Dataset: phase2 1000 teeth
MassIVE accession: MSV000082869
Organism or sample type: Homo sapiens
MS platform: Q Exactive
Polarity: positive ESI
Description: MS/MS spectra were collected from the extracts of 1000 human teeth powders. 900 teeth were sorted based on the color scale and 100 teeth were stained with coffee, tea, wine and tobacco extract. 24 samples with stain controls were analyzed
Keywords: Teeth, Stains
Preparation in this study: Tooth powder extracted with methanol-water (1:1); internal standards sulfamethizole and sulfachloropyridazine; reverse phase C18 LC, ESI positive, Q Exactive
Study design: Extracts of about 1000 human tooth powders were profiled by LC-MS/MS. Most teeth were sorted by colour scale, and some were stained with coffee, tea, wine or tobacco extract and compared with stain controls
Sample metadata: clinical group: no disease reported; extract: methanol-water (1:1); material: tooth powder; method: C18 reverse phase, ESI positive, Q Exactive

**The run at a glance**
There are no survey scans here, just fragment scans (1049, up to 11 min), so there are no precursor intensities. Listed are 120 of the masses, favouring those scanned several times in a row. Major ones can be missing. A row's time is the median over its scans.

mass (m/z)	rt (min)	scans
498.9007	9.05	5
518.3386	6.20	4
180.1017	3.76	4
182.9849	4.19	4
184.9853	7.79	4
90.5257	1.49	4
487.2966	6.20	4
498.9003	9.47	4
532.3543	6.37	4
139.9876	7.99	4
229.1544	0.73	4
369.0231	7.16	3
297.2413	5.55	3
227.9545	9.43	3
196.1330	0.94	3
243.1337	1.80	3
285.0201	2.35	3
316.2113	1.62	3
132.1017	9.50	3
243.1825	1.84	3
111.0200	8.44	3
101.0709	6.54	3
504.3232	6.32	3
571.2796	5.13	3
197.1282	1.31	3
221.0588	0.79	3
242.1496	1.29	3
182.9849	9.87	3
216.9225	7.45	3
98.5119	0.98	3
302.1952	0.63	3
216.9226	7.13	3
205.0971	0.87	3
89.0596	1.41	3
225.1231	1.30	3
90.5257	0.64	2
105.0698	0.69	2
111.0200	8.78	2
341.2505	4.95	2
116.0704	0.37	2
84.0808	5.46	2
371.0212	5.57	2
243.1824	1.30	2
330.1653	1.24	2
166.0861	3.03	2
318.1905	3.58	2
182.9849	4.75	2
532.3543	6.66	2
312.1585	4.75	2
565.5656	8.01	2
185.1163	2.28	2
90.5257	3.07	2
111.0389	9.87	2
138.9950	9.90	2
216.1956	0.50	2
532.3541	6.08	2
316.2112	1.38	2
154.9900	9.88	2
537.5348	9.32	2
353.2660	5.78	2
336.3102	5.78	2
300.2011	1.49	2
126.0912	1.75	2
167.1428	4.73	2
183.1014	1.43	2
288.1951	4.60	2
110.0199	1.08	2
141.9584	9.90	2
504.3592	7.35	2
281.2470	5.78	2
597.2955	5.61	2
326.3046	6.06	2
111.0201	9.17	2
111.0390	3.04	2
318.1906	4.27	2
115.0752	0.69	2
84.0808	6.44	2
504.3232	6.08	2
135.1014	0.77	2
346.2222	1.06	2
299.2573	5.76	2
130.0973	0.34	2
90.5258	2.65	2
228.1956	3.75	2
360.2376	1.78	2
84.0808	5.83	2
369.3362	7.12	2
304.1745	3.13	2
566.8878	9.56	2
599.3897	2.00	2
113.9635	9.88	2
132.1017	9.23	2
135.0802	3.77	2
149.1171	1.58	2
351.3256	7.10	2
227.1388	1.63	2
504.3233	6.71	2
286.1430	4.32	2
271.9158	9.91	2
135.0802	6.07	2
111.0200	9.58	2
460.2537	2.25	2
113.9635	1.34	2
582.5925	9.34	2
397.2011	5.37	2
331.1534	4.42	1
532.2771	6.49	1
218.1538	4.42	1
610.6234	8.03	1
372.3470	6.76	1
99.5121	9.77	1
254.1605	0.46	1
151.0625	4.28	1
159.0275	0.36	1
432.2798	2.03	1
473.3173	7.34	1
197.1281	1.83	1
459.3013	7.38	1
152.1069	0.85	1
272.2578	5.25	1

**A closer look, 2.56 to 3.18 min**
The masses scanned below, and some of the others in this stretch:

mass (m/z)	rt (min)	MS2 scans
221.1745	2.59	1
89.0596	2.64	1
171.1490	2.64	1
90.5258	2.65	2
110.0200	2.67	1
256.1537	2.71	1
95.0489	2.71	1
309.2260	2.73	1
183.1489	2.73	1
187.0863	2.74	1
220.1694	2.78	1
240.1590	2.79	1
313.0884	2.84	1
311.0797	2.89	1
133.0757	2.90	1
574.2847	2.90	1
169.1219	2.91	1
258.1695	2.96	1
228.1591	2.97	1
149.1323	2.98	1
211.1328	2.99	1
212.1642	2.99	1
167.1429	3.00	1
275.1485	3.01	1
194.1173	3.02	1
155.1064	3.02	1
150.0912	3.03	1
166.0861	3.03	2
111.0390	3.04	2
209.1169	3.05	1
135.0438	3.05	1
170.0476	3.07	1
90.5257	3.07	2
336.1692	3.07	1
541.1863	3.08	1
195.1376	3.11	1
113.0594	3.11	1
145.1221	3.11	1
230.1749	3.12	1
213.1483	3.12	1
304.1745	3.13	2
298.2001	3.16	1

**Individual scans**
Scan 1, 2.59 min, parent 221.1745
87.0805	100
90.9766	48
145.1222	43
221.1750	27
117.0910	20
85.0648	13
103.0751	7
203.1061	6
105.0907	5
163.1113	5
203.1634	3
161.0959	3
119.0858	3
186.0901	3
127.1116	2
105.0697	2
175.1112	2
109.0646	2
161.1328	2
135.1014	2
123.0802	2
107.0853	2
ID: C11H25O4+; most likely C11H24O4 as [M+H]+. No structure assigned. Confidence 0.98. Class: Organooxygen compounds.
Peak assignments:
- 221.1750: C11H25O4+ precursor
- 145.1222: C8H17O2+ (C3H8O2 lost)
- 117.0910: C6H13O2+
- 105.0907: C5H13O2+
- 103.0751: C5H11O2+
- 87.0805: C5H11O+
- 85.0648: C5H9O+

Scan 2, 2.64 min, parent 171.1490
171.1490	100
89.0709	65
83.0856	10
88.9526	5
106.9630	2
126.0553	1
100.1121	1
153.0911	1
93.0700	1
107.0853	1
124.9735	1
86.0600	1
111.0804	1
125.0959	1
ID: C9H19N2O+; most likely C9H18N2O as [M+H]+. No structure assigned. Confidence 0.93.
Peak assignments:
- 171.1490: C9H19N2O+ precursor
- 89.0709: C3H9N2O+ (C6H10 lost)
- 83.0856: C6H11+ (C3H8N2O lost)
Candidates for C9H18N2O [M+H]+, with the chance of each:
- 2-amino-N-cyclohexylpropanamide, CC(N)C(=O)NC1CCCCC1 8%
- 2-(methylamino)-N-(1-methylcyclopentyl)acetamide, CNCC(=O)NC1(C)CCCC1 4%
- 1-Cyclohexyl-3-ethylurea, CCNC(=O)NC1CCCCC1 4%
- something else 84%

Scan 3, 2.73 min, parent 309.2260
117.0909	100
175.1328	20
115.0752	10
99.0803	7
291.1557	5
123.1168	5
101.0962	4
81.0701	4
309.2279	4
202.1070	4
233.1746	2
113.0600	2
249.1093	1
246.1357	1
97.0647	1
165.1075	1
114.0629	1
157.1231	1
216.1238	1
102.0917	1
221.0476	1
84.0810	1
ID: C15H33O6+; most likely C15H32O6 as [M+H]+. No structure assigned. Confidence 0.98. Class: Organooxygen compounds.
Peak assignments:
- 309.2279: C15H33O6+ precursor
- 175.1328: C9H19O3+
- 123.1168: C9H15+
- 117.0909: C6H13O2+
- 115.0752: C6H11O2+
- 101.0962: C6H13O+
- 99.0803: C6H11O+
- 81.0701: C6H9+
Candidates for C15H32O6 [M+H]+, with the chance of each:
- PPG (5), CC(O)COC(C)COC(C)COC(C)COC(C)CO 20%
- OCCCOCCCOCCCOCCCOCCCO 10%
- CC(O)COCC(C)OC(C)COCC(C)OC(C)CO 8%
- CC(O)COC(C)COCC(C)OCC(C)OCC(C)O 5%
- CC(O)COCC(C)OCC(C)OCC(C)OCC(C)O (in silico) 3%
- something else 54%

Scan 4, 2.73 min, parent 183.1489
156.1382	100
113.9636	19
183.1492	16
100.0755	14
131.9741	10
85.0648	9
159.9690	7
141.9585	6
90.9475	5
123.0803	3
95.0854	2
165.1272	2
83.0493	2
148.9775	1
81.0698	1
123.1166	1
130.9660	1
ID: C10H19N2O+; most likely C10H18N2O as [M+H]+. No structure assigned. Confidence 0.93.
Peak assignments:
- 183.1492: C10H19N2O+ precursor
- 156.1382: C9H18NO+ (HCN lost)
- 100.0755: C5H10NO+ (C5H9N lost)
- 85.0648: C5H9O+ (C5H10N2 lost)

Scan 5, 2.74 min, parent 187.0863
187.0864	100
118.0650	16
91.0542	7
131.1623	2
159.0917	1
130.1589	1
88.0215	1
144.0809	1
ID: C11H11N2O+; most likely C11H10N2O as [M+H]+. No structure assigned. Confidence 0.73.
Peak assignments:
- 187.0864: C11H11N2O+ precursor
- 159.0917: C10H11N2+ (CO lost)
- 144.0809: C10H10N+ (HNCO lost)
- 118.0650: C8H8N+ (C3H3NO lost)
- 91.0542: C7H7+ (C4H4N2O lost)
Candidates for C11H10N2O [M+H]+, with the chance of each:
- 4-benzylidene-2-methyl-1H-imidazol-5-one, CC1=NC(=Cc2ccccc2)C(=O)N1 42%
- 2-methyl-3H-cycloocta[d]pyrimidin-4-one, Cc1nc2c(c(=O)[nH]1)C=CC=CC=C2 4%
- something else 54%

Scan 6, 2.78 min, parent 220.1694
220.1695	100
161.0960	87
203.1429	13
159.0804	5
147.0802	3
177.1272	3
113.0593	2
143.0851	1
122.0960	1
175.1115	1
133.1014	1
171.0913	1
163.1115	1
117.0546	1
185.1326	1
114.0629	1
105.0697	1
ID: The ion is C14H22NO+. Confidence 1.00.
Peak assignments:
- 220.1695: C14H22NO+ precursor
- 203.1429: C14H19O+ (NH3 lost)
- 161.0960: C11H13O+ (C3H9N lost)

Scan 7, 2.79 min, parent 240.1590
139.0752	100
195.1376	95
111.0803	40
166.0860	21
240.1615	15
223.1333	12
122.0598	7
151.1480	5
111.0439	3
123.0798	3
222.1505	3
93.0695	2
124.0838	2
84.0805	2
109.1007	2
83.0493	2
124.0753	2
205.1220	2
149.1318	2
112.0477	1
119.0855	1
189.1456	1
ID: The ion is C13H22NO3+. Confidence 0.99.
Peak assignments:
- 240.1615: C13H22NO3+ precursor
- 223.1333: C13H19O3+ (NH3 lost)
- 195.1376: C12H19O2+ (CH3NO lost)
- 166.0860: C9H12NO2+ (C4H10O lost)
- 151.1480: C11H19+ (C2H3NO3 lost)
- 139.0752: C8H11O2+
- 122.0598: C7H8NO+
- 111.0803: C7H11O+

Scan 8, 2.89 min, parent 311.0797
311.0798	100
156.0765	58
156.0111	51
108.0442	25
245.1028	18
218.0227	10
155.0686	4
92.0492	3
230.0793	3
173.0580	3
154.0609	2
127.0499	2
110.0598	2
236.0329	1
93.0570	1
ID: [M+H]+ of Sulfadimethoxine (C12H14N4O4S); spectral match. c1c(NS(=O)(=O)c2ccc(N)cc2)nc(OC)nc1OC. Compound class: Benzenoids / Benzene and substituted derivatives.
Peak assignments:
- 311.0798: C12H15N4O4S+ precursor
- 245.1028: C12H13N4O2+ (H2O2S lost)
- 218.0227: C6H8N3O4S+ (C6H7N lost)
- 156.0765: C6H10N3O2+
- 156.0111: C6H6NO2S+
- 154.0609: C6H8N3O2+
- 127.0499: C5H7N2O2+
- 110.0598: C6H8NO+
- 108.0442: C6H6NO+
- 92.0492: C6H6N+

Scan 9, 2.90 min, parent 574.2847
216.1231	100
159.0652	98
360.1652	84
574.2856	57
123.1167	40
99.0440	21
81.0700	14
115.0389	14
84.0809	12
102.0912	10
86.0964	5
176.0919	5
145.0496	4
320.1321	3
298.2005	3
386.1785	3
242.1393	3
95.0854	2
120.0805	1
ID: Best ion formula, uncertain: C27H44NO12+. Confidence 0.78.
Peak assignments:
- 574.2856: C27H44NO12+ precursor
- 360.1652: C16H26NO8+
- 216.1231: C10H18NO4+
- 176.0919: C7H14NO4+
- 159.0652: C7H11O4+
- 123.1167: C9H15+
- 115.0389: C5H7O3+
- 102.0912: C5H12NO+
- 99.0440: C5H7O2+
- 86.0964: C5H12N+
- 84.0809: C5H10N+
- 81.0700: C6H9+

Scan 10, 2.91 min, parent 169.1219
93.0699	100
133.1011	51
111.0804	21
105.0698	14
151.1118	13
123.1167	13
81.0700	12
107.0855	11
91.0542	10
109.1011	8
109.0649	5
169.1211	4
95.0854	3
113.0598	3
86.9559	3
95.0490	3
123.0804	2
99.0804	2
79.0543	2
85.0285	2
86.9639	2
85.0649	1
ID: C10H17O2+; most likely C10H16O2 as [M+H]+. No structure assigned. Confidence 0.85.
Peak assignments:
- 169.1211: C10H17O2+ precursor
- 151.1118: C10H15O+ (H2O lost)
- 133.1011: C10H13+ (2 H2O lost)
- 123.1167: C9H15+ (CH2O2 lost)
- 111.0804: C7H11O+ (C3H6O lost)
- 109.1011: C8H13+ (C2H4O2 lost)
- 109.0649: C7H9O+ (C3H8O lost)
- 107.0855: C8H11+ (C2H6O2 lost)
- 105.0698: C8H9+
- 93.0699: C7H9+ (C3H8O2 lost)
- 91.0542: C7H7+
- 81.0700: C6H9+ (C4H8O2 lost)

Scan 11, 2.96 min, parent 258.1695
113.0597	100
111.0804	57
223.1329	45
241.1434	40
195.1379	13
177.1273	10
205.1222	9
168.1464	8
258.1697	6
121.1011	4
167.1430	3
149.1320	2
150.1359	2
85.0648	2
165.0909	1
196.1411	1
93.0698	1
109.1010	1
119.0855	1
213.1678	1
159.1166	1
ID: The ion is C13H24NO4+. Confidence 1.00. Class: Lactones.
Peak assignments:
- 258.1697: C13H24NO4+ precursor
- 241.1434: C13H21O4+ (NH3 lost)
- 223.1329: C13H19O3+ (H2O + NH3 lost)
- 205.1222: C13H17O2+ (2 H2O + NH3 lost)
- 195.1379: C12H19O2+ (CH5NO2 lost)
- 177.1273: C12H17O+
- 121.1011: C9H13+
- 113.0597: C6H9O2+
- 111.0804: C7H11O+

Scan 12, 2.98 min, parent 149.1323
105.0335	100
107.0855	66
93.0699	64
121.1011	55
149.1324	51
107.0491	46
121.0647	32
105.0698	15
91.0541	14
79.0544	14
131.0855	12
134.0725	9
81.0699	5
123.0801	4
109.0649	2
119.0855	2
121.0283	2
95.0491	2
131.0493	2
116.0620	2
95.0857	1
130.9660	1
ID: The ion is C11H17+. Confidence 1.00.
Peak assignments:
- 149.1324: C11H17+ precursor
- 121.1011: C9H13+ (C2H4 lost)
- 107.0855: C8H11+ (C3H6 lost)
- 105.0698: C8H9+ (C3H8 lost)
- 93.0699: C7H9+ (C4H8 lost)
- 91.0541: C7H7+ (C4H10 lost)
- 81.0699: C6H9+ (C5H8 lost)
- 79.0544: C6H7+ (C5H10 lost)

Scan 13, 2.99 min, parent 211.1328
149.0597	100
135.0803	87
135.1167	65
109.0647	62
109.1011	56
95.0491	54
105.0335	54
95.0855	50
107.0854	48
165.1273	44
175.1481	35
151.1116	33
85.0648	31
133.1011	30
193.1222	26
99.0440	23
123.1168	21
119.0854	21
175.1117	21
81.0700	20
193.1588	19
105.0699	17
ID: The ion is C12H19O3+. Confidence 1.00.
Peak assignments:
- 193.1222: C12H17O2+ (H2O lost)
- 175.1117: C12H15O+ (2 H2O lost)
- 165.1273: C11H17O+ (CH2O2 lost)
- 151.1116: C10H15O+ (C2H4O2 lost)
- 149.0597: C9H9O2+
- 135.1167: C10H15+ (C2H4O3 lost)
- 135.0803: C9H11O+ (C3H8O2 lost)
- 133.1011: C10H13+ (C2H6O3 lost)
- 123.1168: C9H15+ (C3H4O3 lost)
- 119.0854: C9H11+ (C3H8O3 lost)
- 109.1011: C8H13+
- 109.0647: C7H9O+
- 107.0854: C8H11+
- 105.0699: C8H9+
- 105.0335: C7H5O+
- 99.0440: C5H7O2+
- 95.0855: C7H11+
- 95.0491: C6H7O+
- 85.0648: C5H9O+
- 81.0700: C6H9+

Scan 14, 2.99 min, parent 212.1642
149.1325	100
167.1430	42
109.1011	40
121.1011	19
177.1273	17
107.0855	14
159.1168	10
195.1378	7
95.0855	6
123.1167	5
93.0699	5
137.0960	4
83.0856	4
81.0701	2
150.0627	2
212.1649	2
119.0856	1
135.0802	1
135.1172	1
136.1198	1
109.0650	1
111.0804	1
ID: The ion is C12H22NO2+. Confidence 1.00.
Peak assignments:
- 212.1649: C12H22NO2+ precursor
- 195.1378: C12H19O2+ (NH3 lost)
- 177.1273: C12H17O+ (H2O + NH3 lost)
- 167.1430: C11H19O+ (CH3NO lost)
- 159.1168: C12H15+ (2 H2O + NH3 lost)
- 149.1325: C11H17+ (CH5NO2 lost)
- 137.0960: C9H13O+ (C3H9NO lost)
- 123.1167: C9H15+ (C3H7NO2 lost)
- 121.1011: C9H13+ (C3H9NO2 lost)
- 109.1011: C8H13+
- 107.0855: C8H11+
- 95.0855: C7H11+
- 93.0699: C7H9+

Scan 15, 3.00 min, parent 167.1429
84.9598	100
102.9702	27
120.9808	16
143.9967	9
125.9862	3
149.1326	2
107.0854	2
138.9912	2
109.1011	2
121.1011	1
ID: The ion is C11H19O+. This scan alone may not settle the call. Some main peaks are unassigned, so the spectrum may be mixed.

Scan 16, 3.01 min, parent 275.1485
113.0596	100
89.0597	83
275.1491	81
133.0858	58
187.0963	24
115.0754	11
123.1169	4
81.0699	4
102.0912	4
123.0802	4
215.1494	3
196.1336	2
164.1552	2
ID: The ion is C13H23O6+. Confidence 0.94.
Peak assignments:
- 275.1491: C13H23O6+ precursor
- 187.0963: C9H15O4+ (C4H8O2 lost)
- 133.0858: C6H13O3+
- 123.1169: C9H15+
- 115.0754: C6H11O2+
- 113.0596: C6H9O2+
- 89.0597: C4H9O2+
- 81.0699: C6H9+

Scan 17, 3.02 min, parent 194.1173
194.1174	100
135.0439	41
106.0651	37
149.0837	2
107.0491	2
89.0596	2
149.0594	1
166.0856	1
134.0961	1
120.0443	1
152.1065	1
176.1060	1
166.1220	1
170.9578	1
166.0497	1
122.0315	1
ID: C11H16NO2+; most likely C11H15NO2 as [M+H]+. No structure assigned. Confidence 0.98.
Peak assignments:
- 194.1174: C11H16NO2+ precursor
- 135.0439: C8H7O2+ (C3H9N lost)
- 107.0491: C7H7O+ (C4H9NO lost)
- 106.0651: C7H8N+ (C4H8O2 lost)
Candidates for C11H15NO2 [M+H]+, with the chance of each:
- ethyl 3-(4-aminophenyl)propanoate, CCOC(=O)CCc1ccc(N)cc1 12%
- something else 88%

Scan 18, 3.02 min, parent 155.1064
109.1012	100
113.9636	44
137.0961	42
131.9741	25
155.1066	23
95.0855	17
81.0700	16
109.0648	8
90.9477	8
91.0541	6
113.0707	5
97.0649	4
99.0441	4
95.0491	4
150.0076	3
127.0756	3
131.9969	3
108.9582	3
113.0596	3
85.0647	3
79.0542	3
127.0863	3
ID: C9H15O2+; most likely C9H14O2 as [M+H]+. No structure assigned. Confidence 0.84.
Peak assignments:
- 155.1066: C9H15O2+ precursor
- 137.0961: C9H13O+ (H2O lost)
- 109.1012: C8H13+ (CH2O2 lost)
- 109.0648: C7H9O+ (C2H6O lost)
- 99.0441: C5H7O2+ (C4H8 lost)
- 97.0649: C6H9O+ (C3H6O lost)
- 95.0855: C7H11+ (C2H4O2 lost)
- 91.0541: C7H7+
- 81.0700: C6H9+ (C3H6O2 lost)

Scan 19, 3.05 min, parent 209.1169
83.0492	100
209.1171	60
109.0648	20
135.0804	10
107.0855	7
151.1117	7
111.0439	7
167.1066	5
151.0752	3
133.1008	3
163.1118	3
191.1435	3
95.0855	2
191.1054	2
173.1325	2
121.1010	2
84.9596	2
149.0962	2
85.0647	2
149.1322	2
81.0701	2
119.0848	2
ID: The ion is C12H17O3+. Confidence 0.99.
Peak assignments:
- 209.1171: C12H17O3+ precursor
- 167.1066: C10H15O2+ (C2H2O lost)
- 151.1117: C10H15O+ (C2H2O2 lost)
- 135.0804: C9H11O+ (C3H6O2 lost)
- 111.0439: C6H7O2+ (C6H10O lost)
- 109.0648: C7H9O+
- 107.0855: C8H11+
- 83.0492: C5H7O+

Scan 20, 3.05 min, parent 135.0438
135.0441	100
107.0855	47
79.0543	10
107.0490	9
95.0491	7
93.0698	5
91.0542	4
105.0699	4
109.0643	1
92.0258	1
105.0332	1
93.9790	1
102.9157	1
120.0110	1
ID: The ion is C8H7O2+.

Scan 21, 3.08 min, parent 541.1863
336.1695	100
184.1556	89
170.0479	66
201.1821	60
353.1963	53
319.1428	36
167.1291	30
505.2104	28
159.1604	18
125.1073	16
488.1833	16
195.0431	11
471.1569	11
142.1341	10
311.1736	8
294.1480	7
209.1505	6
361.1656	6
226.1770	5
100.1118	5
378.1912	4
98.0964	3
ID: Precursor loses HCl to 505.2104. Small ions: 167.1291 C8H15N4+, 159.1604 C7H19N4+, 142.1341 C7H16N3+, 125.1073 C7H13N2+, 100.1118 C6H14N+. No formula scored well. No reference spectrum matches.

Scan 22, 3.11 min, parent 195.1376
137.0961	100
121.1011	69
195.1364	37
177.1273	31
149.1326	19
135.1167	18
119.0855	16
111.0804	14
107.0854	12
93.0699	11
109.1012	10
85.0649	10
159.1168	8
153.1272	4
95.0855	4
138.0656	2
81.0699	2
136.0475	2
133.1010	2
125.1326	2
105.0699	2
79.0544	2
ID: The ion is C12H19O2+. Confidence 1.00.
Peak assignments:
- 195.1364: C12H19O2+ precursor
- 177.1273: C12H17O+ (H2O lost)
- 159.1168: C12H15+ (2 H2O lost)
- 149.1326: C11H17+ (CH2O2 lost)
- 137.0961: C9H13O+ (C3H6O lost)
- 135.1167: C10H15+ (C2H4O2 lost)
- 121.1011: C9H13+ (C3H6O2 lost)
- 119.0855: C9H11+ (C3H8O2 lost)
- 111.0804: C7H11O+ (C5H8O lost)
- 109.1012: C8H13+ (C4H6O2 lost)
- 107.0854: C8H11+ (C4H8O2 lost)
- 93.0699: C7H9+
- 85.0649: C5H9O+

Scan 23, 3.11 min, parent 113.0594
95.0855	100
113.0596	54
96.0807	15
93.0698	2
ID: Best ion formula, uncertain: C6H9O2+. Some main peaks are unassigned, so the spectrum may be mixed.

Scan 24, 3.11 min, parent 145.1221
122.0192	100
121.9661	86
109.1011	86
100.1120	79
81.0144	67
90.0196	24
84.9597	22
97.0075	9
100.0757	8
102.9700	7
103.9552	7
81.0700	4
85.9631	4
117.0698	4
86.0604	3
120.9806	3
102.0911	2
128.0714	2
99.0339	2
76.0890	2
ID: C8H17O2+; most likely C8H16O2 as [M+H]+. No structure assigned. Some main peaks are unassigned, so the spectrum may be mixed.

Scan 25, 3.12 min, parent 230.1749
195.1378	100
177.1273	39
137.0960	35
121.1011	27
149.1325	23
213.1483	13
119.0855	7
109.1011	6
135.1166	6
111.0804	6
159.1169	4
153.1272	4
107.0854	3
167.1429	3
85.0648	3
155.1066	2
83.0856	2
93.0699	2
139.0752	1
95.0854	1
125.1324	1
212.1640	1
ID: C12H24NO3+; most likely C12H20O3 as [M+NH4]+. No structure assigned. Confidence 0.97. Class: Lactones.
Peak assignments:
- 213.1483: C12H21O3+ (NH3 lost)
- 195.1378: C12H19O2+ (H2O + NH3 lost)
- 177.1273: C12H17O+ (2 H2O + NH3 lost)
- 159.1169: C12H15+
- 149.1325: C11H17+
- 137.0960: C9H13O+
- 135.1166: C10H15+
- 121.1011: C9H13+
- 119.0855: C9H11+
- 111.0804: C7H11O+
- 109.1011: C8H13+

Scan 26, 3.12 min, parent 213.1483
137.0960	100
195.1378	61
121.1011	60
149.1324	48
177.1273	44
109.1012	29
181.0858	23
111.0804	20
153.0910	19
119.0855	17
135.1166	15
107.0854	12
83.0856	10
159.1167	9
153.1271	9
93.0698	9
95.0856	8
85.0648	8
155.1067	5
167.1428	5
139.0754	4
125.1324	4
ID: Elutes with scan 25, and the two masses fit one molecule, C12H20O3, as [M+NH4]+ there and [M+H]+ here. The ion is then C12H21O3+.
Peak assignments:
- 195.1378: C12H19O2+ (H2O lost)
- 177.1273: C12H17O+ (2 H2O lost)
- 167.1428: C11H19O+ (CH2O2 lost)
- 159.1167: C12H15+ (3 H2O lost)
- 155.1067: C9H15O2+ (C3H6O lost)
- 153.1271: C10H17O+ (C2H4O2 lost)
- 153.0910: C9H13O2+ (C3H8O lost)
- 149.1324: C11H17+ (CH2O2 + H2O lost)
- 139.0754: C8H11O2+ (C4H10O lost)
- 137.0960: C9H13O+ (C3H8O2 lost)
- 135.1166: C10H15+ (C2H6O3 lost)
- 121.1011: C9H13+ (C3H8O3 lost)
- 119.0855: C9H11+
- 111.0804: C7H11O+
- 109.1012: C8H13+
- 107.0854: C8H11+
- 95.0856: C7H11+
- 93.0698: C7H9+
- 85.0648: C5H9O+
- 83.0856: C6H11+

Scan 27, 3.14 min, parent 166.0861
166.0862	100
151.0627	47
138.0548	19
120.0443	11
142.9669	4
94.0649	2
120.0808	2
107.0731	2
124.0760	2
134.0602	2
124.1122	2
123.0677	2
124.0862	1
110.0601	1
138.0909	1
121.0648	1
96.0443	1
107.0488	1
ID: C9H12NO2+; most likely C9H11NO2 as [M+H]+. No structure assigned. Confidence 0.74.
Peak assignments:
- 166.0862: C9H12NO2+ precursor
- 151.0627: C8H9NO2+•
- 138.0548: C7H8NO2+ (C2H4 lost)
- 120.0808: C8H10N+ (CH2O2 lost)
- 120.0443: C7H6NO+ (C2H6O lost)
- 94.0649: C6H8N+ (C3H4O2 lost)

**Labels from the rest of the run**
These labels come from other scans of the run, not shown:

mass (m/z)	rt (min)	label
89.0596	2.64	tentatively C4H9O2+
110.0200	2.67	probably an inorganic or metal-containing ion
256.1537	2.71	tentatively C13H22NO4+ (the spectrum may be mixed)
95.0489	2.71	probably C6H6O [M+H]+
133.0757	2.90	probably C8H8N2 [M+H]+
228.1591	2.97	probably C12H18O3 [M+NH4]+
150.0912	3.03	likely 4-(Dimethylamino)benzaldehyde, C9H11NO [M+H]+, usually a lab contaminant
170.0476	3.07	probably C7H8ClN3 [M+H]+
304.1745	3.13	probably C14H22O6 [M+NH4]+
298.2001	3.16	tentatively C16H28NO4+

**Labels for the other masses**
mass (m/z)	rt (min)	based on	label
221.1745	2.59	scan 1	probably C11H24O4 [M+H]+
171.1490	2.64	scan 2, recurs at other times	probably C9H18N2O [M+H]+ (perhaps background, or a peak's tail)
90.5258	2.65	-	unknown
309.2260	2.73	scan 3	probably C15H32O6 [M+H]+
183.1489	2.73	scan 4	probably C10H18N2O [M+H]+
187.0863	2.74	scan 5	probably C11H10N2O [M+H]+
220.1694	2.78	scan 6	C14H22NO+
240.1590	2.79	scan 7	C13H22NO3+
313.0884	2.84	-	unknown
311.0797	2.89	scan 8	putatively Sulfadimethoxine, C12H14N4O4S [M+H]+, often an added standard
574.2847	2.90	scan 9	tentatively C27H44NO12+
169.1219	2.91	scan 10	probably C10H16O2 [M+H]+
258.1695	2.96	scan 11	C13H24NO4+
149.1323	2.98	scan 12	C11H17+
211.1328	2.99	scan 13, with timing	probably [M+H]+ of the molecule that gives 228.1591 (C12H18O3)
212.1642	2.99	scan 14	C12H22NO2+
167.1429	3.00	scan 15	probably C11H19O+ (the spectrum may be mixed)
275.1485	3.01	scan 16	C13H23O6+
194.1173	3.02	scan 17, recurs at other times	probably C11H15NO2 [M+H]+ (perhaps background, or a peak's tail)
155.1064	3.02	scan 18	probably C9H14O2 [M+H]+
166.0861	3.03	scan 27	probably C9H11NO2 [M+H]+
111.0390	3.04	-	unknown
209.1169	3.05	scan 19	C12H17O3+
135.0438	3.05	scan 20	probably C8H7O2+
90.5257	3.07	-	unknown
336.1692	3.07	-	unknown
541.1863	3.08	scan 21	unknown
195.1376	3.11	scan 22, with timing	probably [M+H-H2O]+ of the molecule that gives 213.1483 (C12H20O3)
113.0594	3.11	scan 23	tentatively C6H9O2+ (the spectrum may be mixed)
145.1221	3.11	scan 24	probably C8H16O2 [M+H]+ (the spectrum may be mixed)
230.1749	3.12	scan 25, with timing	probably [M+NH4]+ of the molecule that gives 213.1483 (C12H20O3)
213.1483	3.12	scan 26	probably C12H20O3 [M+H]+

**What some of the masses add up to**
- At 2.97 min, 2 masses probably come from one molecule, C12H18O3: 228.1591 [M+NH4]+ and 211.1328 [M+H]+.
- At 3.12 min, 3 masses probably come from one molecule, C12H20O3: 213.1483 [M+H]+, 230.1749 [M+NH4]+ and 195.1376 [M+H-H2O]+.